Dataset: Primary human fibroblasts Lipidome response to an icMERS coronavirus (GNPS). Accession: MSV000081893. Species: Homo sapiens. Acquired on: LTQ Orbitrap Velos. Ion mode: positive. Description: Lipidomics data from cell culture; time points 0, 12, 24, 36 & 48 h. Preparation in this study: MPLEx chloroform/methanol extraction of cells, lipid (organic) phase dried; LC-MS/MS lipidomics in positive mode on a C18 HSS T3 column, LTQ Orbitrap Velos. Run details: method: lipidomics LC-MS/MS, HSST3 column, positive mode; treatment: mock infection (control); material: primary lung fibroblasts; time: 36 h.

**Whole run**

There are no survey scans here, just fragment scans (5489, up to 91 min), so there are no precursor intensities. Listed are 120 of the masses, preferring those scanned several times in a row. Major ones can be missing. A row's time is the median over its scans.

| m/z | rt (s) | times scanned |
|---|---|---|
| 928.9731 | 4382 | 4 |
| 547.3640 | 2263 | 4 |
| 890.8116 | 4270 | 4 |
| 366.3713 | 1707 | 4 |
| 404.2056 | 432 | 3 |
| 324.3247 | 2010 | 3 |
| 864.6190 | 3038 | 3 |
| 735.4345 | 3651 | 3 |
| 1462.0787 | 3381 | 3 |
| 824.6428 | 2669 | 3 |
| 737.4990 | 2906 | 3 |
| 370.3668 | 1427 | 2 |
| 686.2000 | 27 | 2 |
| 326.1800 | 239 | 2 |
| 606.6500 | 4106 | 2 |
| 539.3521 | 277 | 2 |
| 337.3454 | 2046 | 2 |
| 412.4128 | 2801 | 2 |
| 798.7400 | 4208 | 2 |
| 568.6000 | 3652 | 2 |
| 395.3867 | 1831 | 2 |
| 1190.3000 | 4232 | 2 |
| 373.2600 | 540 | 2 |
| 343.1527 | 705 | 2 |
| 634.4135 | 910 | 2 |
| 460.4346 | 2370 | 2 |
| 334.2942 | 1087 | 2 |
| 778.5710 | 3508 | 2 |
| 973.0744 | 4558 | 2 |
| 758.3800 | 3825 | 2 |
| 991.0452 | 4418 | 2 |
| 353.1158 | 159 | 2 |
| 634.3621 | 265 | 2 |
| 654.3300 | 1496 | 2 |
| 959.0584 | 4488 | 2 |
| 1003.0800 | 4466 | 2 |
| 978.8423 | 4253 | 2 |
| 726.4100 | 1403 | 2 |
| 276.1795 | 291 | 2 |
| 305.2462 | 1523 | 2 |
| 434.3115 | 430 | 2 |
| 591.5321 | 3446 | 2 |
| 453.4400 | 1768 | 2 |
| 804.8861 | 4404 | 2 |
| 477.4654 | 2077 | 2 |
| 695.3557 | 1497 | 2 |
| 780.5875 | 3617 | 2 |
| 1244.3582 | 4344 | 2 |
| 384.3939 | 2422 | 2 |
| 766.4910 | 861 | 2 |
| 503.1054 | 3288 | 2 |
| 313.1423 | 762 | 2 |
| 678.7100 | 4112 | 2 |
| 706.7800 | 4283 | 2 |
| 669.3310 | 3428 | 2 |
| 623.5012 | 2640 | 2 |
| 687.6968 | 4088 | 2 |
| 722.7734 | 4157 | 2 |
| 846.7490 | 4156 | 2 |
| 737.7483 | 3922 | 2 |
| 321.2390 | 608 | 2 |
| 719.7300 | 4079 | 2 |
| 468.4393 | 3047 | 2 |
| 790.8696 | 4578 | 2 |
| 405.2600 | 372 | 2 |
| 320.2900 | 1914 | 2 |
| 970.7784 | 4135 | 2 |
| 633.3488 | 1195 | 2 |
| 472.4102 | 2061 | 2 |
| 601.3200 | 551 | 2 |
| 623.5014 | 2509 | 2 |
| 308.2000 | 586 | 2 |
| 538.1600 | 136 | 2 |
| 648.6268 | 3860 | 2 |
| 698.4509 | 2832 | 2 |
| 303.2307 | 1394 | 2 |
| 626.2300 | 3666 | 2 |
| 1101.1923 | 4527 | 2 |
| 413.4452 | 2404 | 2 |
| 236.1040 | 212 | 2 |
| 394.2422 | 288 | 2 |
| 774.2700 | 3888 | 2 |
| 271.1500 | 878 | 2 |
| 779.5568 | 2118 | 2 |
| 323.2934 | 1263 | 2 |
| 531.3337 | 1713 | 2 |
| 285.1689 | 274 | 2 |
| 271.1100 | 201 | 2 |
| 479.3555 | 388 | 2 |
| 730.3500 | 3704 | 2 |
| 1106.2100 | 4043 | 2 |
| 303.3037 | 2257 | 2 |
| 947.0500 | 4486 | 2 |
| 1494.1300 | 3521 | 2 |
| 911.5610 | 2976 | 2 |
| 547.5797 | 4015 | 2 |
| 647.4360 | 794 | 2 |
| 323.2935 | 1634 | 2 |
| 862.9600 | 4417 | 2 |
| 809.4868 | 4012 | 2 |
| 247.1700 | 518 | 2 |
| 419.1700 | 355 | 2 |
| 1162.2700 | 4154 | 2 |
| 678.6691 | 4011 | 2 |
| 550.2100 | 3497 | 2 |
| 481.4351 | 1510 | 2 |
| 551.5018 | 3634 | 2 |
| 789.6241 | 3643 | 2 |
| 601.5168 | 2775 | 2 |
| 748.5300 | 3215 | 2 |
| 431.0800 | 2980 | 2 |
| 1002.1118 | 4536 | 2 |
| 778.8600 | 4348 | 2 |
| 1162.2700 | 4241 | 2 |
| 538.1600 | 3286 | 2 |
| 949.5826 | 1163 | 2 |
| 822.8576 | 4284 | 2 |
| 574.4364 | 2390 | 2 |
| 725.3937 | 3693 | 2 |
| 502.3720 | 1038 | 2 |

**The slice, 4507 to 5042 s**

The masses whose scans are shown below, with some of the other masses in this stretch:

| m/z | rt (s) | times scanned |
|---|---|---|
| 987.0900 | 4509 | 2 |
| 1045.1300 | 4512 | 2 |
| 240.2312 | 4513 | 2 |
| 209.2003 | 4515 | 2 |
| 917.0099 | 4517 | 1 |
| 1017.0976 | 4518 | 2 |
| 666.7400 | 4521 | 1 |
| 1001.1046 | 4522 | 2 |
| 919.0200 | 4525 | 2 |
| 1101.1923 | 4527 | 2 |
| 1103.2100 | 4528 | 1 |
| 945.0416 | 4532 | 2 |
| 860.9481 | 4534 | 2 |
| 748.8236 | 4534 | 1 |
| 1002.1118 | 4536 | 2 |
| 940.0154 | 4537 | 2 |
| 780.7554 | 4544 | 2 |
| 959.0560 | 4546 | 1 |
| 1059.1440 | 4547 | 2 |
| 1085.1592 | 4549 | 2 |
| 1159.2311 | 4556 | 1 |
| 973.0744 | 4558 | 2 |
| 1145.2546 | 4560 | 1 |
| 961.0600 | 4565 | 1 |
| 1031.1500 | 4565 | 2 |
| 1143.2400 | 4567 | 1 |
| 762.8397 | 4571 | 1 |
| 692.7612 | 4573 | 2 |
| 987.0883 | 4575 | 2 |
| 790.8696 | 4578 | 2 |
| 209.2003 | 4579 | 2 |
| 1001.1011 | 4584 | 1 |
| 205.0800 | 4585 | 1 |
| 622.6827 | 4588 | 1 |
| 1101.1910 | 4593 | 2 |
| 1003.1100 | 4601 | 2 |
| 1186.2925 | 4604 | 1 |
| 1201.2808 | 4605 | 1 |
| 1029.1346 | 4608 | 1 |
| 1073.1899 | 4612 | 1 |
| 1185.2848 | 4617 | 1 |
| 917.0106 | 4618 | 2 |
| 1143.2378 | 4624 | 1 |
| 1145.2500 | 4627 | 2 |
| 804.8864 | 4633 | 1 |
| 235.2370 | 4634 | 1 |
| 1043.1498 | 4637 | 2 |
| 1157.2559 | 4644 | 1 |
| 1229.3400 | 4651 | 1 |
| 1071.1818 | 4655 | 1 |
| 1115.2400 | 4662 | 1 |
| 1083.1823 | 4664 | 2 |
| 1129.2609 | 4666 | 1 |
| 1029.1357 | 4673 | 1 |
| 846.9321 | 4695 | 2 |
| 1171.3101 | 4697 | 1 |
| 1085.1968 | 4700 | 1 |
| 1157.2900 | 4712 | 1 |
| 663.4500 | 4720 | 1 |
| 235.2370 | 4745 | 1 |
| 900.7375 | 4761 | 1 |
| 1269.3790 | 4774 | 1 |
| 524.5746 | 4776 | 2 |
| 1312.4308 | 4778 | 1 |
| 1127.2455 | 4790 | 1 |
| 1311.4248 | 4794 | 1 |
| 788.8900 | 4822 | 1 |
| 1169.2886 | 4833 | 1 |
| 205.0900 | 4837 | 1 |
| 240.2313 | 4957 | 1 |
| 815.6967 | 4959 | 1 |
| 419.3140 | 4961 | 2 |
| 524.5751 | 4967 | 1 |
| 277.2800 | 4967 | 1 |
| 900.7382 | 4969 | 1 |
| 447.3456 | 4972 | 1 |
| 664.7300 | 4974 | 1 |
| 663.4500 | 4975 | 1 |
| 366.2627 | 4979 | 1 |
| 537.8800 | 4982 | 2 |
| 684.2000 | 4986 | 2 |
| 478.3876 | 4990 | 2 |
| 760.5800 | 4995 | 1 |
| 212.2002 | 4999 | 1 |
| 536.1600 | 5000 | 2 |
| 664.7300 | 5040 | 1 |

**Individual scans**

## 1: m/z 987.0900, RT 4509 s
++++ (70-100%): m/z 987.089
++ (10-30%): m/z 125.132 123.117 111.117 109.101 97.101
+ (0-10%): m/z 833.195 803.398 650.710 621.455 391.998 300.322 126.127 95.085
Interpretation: Fragments with one fitting formula: 126.127 C8H16N+, 125.132 C9H17+, 123.117 C9H15+, 111.117 C8H15+, 109.101 C8H13+, 97.101 C7H13+, 95.085 C7H11+.

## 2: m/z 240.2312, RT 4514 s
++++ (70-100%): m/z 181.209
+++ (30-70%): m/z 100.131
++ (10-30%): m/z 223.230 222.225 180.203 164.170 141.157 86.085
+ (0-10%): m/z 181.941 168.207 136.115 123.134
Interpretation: Best ion formula, uncertain: C15H30NO+. Much of the strong signal is not assigned to this ion.

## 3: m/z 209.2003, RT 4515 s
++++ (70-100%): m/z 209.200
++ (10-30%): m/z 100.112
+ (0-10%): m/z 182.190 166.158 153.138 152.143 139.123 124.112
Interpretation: C13H25N2+; most likely C13H24N2 as [M+H]+. No structure assigned.
Peak assignments:
100.112: C6H14N+ (C7H11N lost)
124.112: C8H14N+ (C5H11N lost)
139.123: C8H15N2+ (C5H10 lost)
152.143: C10H18N+ (C3H7N lost)
153.138: C9H17N2+ (C4H8 lost)
166.158: C11H20N+ (C2H5N lost)
182.190: C12H24N+ (HCN lost)
209.200: C13H25N2+ (precursor)

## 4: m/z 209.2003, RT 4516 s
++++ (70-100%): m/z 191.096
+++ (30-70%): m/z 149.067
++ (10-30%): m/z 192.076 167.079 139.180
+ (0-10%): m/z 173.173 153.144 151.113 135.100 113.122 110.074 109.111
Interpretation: Ion formula C13H25N2+; adduct and structure open. This scan alone may not settle the call. Much of the strong signal is not assigned to this ion.

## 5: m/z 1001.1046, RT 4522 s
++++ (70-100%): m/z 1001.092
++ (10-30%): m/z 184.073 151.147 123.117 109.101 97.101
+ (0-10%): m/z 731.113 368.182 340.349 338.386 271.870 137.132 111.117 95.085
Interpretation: Fragments with one fitting formula: 151.147 C11H19+, 137.132 C10H17+, 123.117 C9H15+, 111.117 C8H15+, 109.101 C8H13+, 97.101 C7H13+, 95.085 C7H11+.

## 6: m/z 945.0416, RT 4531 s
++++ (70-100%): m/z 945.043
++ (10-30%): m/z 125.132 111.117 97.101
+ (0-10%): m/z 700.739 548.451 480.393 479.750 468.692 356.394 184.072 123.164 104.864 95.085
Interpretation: Fragments with one fitting formula: 125.132 C9H17+, 111.117 C8H15+, 97.101 C7H13+, 95.085 C7H11+.

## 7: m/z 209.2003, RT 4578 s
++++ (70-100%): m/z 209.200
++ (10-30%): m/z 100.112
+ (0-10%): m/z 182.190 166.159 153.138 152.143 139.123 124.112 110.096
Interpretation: C13H25N2+; most likely C13H24N2 as [M+H]+. No structure assigned.
Peak assignments:
100.112: C6H14N+ (C7H11N lost)
110.096: C7H12N+ (C6H13N lost)
124.112: C8H14N+ (C5H11N lost)
139.123: C8H15N2+ (C5H10 lost)
152.143: C10H18N+ (C3H7N lost)
153.138: C9H17N2+ (C4H8 lost)
166.159: C11H20N+ (C2H5N lost)
182.190: C12H24N+ (HCN lost)
209.200: C13H25N2+ (precursor)

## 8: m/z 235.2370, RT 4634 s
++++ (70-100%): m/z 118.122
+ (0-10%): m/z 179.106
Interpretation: Ion formula C12H31N2O2+; adduct and structure open.
Peak assignments:
118.122: C6H16NO+ (C6H15NO lost)

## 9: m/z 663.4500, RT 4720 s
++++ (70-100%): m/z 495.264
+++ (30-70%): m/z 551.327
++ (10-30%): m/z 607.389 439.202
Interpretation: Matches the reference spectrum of Tris(2,4-di-tert-butylphenyl)phosphate. Formula C42H63O4P, ion [M+H]+, structure CC(C)(C)c1ccc(OP(=O)(Oc2ccc(C(C)(C)C)cc2C(C)(C)C)Oc2ccc(C(C)(C)C)cc2C(C)(C)C)c(C(C)(C)C)c1. Class: Organic acids and derivatives > Organic phosphoric acids and derivatives.
Peak assignments:
439.202: C26H32O4P+
495.264: C30H40O4P+ (C12H24 lost)
551.327: C34H48O4P+ (C8H16 lost)
607.389: C38H56O4P+ (C4H8 lost)

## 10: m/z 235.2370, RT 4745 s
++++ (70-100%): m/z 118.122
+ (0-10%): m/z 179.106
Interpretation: Ion formula C12H31N2O2+; adduct and structure open.
Peak assignments:
118.122: C6H16NO+ (C6H15NO lost)

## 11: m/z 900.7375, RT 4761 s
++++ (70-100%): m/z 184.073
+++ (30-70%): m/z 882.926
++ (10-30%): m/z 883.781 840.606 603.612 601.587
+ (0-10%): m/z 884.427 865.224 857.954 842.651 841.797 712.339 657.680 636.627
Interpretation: Level 3: PC 44:1 | C52H102NO8P | [M+H]+. Only the total of carbons and double bonds is known.
Peak assignments:
184.073: C5H15NO4P+
601.587: C41H77O2+
636.627: C41H82NO3+

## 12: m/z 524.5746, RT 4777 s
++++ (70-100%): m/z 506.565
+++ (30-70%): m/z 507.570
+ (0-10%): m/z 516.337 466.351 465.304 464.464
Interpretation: Ion formula C35H74NO+; adduct and structure open.
Peak assignments:
506.565: C35H72N+ (H2O lost)
Chance of each structure for C35H73NO [M+H]+:
18-(heptadecylamino)octadecan-7-ol, CCCCCCCCCCCCCCCCCNCCCCCCCCCCCC(O)CCCCCC 20%
N-heptadecyl-N-octadecylhydroxylamine, CCCCCCCCCCCCCCCCCCN(O)CCCCCCCCCCCCCCCCC 3%
something else 77%

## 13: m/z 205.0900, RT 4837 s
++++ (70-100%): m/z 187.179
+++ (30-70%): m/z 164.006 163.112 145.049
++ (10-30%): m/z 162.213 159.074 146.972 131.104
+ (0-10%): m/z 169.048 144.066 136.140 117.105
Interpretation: Unknown.

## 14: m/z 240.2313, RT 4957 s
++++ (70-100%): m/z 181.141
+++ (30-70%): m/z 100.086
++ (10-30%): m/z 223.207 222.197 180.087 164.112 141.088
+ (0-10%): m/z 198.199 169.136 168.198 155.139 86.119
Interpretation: Best ion formula, uncertain: C15H30NO+. This scan alone may not settle the call. Much of the strong signal is not assigned to this ion.

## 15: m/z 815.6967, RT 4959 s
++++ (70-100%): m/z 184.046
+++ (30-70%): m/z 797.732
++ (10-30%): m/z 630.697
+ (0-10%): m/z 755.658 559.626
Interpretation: Best ion formula, uncertain: C47H96N2O6P+.

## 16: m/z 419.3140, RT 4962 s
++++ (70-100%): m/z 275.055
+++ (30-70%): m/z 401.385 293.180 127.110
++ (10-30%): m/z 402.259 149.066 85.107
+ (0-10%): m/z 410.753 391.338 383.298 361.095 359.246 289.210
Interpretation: Best ion formula, uncertain: C26H43O4+. This scan alone may not settle the call. Much of the strong signal is not assigned to this ion.

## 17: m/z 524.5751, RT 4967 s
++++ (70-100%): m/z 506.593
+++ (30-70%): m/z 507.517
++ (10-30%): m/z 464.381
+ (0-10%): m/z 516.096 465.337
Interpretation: Best ion formula, uncertain: C35H74NO+. This scan alone may not settle the call.

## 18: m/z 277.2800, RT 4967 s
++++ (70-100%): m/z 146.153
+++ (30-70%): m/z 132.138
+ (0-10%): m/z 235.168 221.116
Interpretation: No annotation.

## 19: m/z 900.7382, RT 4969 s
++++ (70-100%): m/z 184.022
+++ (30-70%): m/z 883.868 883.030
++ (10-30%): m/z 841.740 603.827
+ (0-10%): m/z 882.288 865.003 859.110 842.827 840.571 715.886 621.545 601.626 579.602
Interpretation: Best ion formula, uncertain: C52H103NO8P+. This scan alone may not settle the call.

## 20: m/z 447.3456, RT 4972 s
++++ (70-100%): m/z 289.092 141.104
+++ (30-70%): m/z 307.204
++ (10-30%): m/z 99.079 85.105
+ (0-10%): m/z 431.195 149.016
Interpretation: Best ion formula, uncertain: C28H47O4+. This scan alone may not settle the call. Much of the strong signal is not assigned to this ion.

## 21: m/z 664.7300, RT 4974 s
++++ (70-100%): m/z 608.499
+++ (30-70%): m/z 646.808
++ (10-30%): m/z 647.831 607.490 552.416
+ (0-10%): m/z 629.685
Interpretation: Likely inorganic or metal-containing ion. This scan alone may not settle the call.

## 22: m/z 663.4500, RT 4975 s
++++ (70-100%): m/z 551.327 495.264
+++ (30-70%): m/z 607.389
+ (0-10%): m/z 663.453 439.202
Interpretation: [M+H]+ of C42H63O4P; probably Tris(2,4-di-tert-butylphenyl)phosphate, CC(C)(C)c1ccc(OP(=O)(Oc2ccc(C(C)(C)C)cc2C(C)(C)C)Oc2ccc(C(C)(C)C)cc2C(C)(C)C)c(C(C)(C)C)c1 or a near isomer. Likely class: Organic phosphoric acids and derivatives.
Peak assignments:
439.202: C26H32O4P+
495.264: C30H40O4P+ (C12H24 lost)
551.327: C34H48O4P+ (C8H16 lost)
607.389: C38H56O4P+ (C4H8 lost)
663.453: C42H64O4P+ (precursor)
Chance of each structure for C42H63O4P [M+H]+:
Tris(2,4-di-tert-butylphenyl)phosphate, CC(C)(C)c1ccc(OP(=O)(Oc2ccc(C(C)(C)C)cc2C(C)(C)C)Oc2ccc(C(C)(C)C)cc2C(C)(C)C)c(C(C)(C)C)c1 49%
tris(3,5-ditert-butylphenyl) phosphate, CC(C)(C)c1cc(OP(=O)(Oc2cc(C(C)(C)C)cc(C(C)(C)C)c2)Oc2cc(C(C)(C)C)cc(C(C)(C)C)c2)cc(C(C)(C)C)c1 4%
something else 47%

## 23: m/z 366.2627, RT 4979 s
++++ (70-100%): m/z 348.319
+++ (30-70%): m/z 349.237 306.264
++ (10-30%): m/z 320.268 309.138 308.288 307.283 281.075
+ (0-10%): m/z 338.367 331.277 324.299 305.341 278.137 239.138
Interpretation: Best ion formula, uncertain: C21H36NO4+.

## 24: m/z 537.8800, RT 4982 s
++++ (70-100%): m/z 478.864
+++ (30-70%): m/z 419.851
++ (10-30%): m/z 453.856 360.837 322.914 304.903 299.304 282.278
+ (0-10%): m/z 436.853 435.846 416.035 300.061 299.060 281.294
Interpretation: Likely inorganic or metal-containing ion.

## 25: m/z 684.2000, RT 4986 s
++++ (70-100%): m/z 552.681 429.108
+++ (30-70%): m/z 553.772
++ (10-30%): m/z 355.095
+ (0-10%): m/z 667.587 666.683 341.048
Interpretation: Likely siloxane background ion. This scan alone may not settle the call.

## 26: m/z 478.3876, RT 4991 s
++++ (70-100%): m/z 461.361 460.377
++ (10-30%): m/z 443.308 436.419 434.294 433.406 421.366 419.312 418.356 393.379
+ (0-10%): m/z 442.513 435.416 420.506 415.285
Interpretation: Ion formula C29H52NO4+; adduct and structure open.
Peak assignments:
419.312: C26H43O4+ (C3H9N lost)
421.366: C27H49O3+ (C2H3NO lost)
460.377: C29H50NO3+ (H2O lost)
461.361: C29H49O4+ (NH3 lost)

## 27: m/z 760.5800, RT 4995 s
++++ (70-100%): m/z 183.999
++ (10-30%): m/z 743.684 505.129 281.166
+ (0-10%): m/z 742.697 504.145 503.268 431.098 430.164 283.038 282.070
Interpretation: Best ion formula, uncertain: C42H83NO8P+. Likely class: Glycerophospholipids.
Peak assignments:
183.999: C3H7NO6P+

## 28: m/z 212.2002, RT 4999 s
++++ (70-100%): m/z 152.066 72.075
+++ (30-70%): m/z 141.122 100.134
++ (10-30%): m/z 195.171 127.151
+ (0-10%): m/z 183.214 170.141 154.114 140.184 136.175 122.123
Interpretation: Best ion formula, uncertain: C13H26NO+. Much of the strong signal is not assigned to this ion.

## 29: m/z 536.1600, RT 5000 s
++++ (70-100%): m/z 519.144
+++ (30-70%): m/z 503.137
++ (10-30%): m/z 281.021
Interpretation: Likely siloxane background ion. This scan alone may not settle the call.

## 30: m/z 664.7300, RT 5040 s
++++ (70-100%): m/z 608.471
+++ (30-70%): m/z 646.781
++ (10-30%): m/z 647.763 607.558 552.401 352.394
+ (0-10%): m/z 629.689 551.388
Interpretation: Likely inorganic or metal-containing ion. This scan alone may not settle the call.

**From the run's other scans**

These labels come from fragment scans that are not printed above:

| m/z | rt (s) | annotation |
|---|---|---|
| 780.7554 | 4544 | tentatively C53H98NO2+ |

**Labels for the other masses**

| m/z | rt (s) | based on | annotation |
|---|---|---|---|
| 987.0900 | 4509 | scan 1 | unknown |
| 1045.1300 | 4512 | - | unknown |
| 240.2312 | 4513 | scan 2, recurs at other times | tentatively C15H30NO+ (the spectrum may be mixed) (perhaps background, or a peak's tail) |
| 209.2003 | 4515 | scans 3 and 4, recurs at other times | probably C13H24N2 [M+H]+ (perhaps background, or a peak's tail) |
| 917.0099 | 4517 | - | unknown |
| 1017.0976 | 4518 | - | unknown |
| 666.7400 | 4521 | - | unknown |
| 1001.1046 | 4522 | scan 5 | unknown |
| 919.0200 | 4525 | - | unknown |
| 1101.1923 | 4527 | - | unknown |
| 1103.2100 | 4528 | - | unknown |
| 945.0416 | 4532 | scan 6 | unknown |
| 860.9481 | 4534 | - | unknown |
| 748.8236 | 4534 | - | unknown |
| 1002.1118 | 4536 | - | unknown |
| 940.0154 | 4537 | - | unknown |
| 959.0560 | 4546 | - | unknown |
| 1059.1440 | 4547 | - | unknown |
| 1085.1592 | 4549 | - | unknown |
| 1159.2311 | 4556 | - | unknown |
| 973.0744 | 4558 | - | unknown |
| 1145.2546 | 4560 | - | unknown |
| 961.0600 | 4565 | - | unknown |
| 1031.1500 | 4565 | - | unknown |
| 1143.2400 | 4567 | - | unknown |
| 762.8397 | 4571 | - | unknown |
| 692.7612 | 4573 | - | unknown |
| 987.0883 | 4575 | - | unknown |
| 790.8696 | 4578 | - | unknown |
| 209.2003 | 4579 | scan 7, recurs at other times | probably C13H24N2 [M+H]+ (perhaps background, or a peak's tail) |
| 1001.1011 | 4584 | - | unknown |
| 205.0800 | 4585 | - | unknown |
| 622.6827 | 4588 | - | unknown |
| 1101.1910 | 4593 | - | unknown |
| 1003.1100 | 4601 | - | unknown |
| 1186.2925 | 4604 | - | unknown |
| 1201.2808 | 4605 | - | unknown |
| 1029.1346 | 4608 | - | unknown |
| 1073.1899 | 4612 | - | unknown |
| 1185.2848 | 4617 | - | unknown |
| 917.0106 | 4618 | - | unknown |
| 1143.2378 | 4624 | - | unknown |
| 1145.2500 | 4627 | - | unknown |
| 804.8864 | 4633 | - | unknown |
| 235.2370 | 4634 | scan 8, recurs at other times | C12H31N2O2+ (perhaps background, or a peak's tail) |
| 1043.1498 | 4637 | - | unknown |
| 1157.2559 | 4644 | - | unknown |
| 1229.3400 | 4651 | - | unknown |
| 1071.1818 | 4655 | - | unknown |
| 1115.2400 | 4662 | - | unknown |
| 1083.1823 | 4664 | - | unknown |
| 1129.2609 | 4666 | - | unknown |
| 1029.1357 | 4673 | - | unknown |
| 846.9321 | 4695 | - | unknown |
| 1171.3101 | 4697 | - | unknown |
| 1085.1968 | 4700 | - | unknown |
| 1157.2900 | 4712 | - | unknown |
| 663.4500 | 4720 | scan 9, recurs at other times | putatively Tris(2,4-di-tert-butylphenyl)phosphate, C42H63O4P [M+H]+, usually a lab contaminant (perhaps background, or a peak's tail) |
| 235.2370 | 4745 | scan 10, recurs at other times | C12H31N2O2+ (perhaps background, or a peak's tail) |
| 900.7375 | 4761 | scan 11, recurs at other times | PC 44:1, C52H102NO8P [M+H]+ (perhaps background, or a peak's tail) |
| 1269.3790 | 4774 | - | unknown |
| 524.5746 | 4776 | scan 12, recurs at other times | C35H74NO+ (perhaps background, or a peak's tail) |
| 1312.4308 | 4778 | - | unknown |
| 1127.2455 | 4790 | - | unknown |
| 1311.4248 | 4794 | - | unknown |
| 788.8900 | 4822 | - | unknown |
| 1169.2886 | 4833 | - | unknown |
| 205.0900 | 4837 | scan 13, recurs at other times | unknown (perhaps background, or a peak's tail) |
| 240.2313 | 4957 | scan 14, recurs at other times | tentatively C15H30NO+ (the spectrum may be mixed) (perhaps background, or a peak's tail) |
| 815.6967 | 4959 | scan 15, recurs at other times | tentatively C47H96N2O6P+ (perhaps background, or a peak's tail) |
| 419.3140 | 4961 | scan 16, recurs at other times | tentatively C26H43O4+ (the spectrum may be mixed) (perhaps background, or a peak's tail) |
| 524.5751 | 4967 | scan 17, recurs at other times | tentatively C35H74NO+ (perhaps background, or a peak's tail) |
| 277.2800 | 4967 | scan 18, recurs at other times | unknown (perhaps background, or a peak's tail) |
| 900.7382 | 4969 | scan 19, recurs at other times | tentatively C52H103NO8P+ (perhaps background, or a peak's tail) |
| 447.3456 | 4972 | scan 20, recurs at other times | tentatively C28H47O4+ (the spectrum may be mixed) (perhaps background, or a peak's tail) |
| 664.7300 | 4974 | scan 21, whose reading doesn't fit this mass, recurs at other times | unknown (perhaps background, or a peak's tail) |
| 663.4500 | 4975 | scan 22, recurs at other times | likely Tris(2,4-di-tert-butylphenyl)phosphate or an isomer, C42H63O4P [M+H]+, usually a lab contaminant (perhaps background, or a peak's tail) |
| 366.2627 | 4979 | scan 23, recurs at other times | tentatively C21H36NO4+ (perhaps background, or a peak's tail) |
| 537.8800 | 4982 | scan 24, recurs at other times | probably an inorganic or metal-containing ion (perhaps background, or a peak's tail) |
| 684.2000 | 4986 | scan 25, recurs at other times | probably a siloxane background ion (perhaps background, or a peak's tail) |
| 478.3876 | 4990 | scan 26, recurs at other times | C29H52NO4+ (perhaps background, or a peak's tail) |
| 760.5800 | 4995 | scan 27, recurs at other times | tentatively C42H83NO8P+ (perhaps background, or a peak's tail) |
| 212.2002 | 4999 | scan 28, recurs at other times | tentatively C13H26NO+ (the spectrum may be mixed) (perhaps background, or a peak's tail) |
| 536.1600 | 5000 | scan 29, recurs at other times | probably a siloxane background ion (perhaps background, or a peak's tail) |
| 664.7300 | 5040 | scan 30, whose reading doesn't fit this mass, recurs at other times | unknown (perhaps background, or a peak's tail) |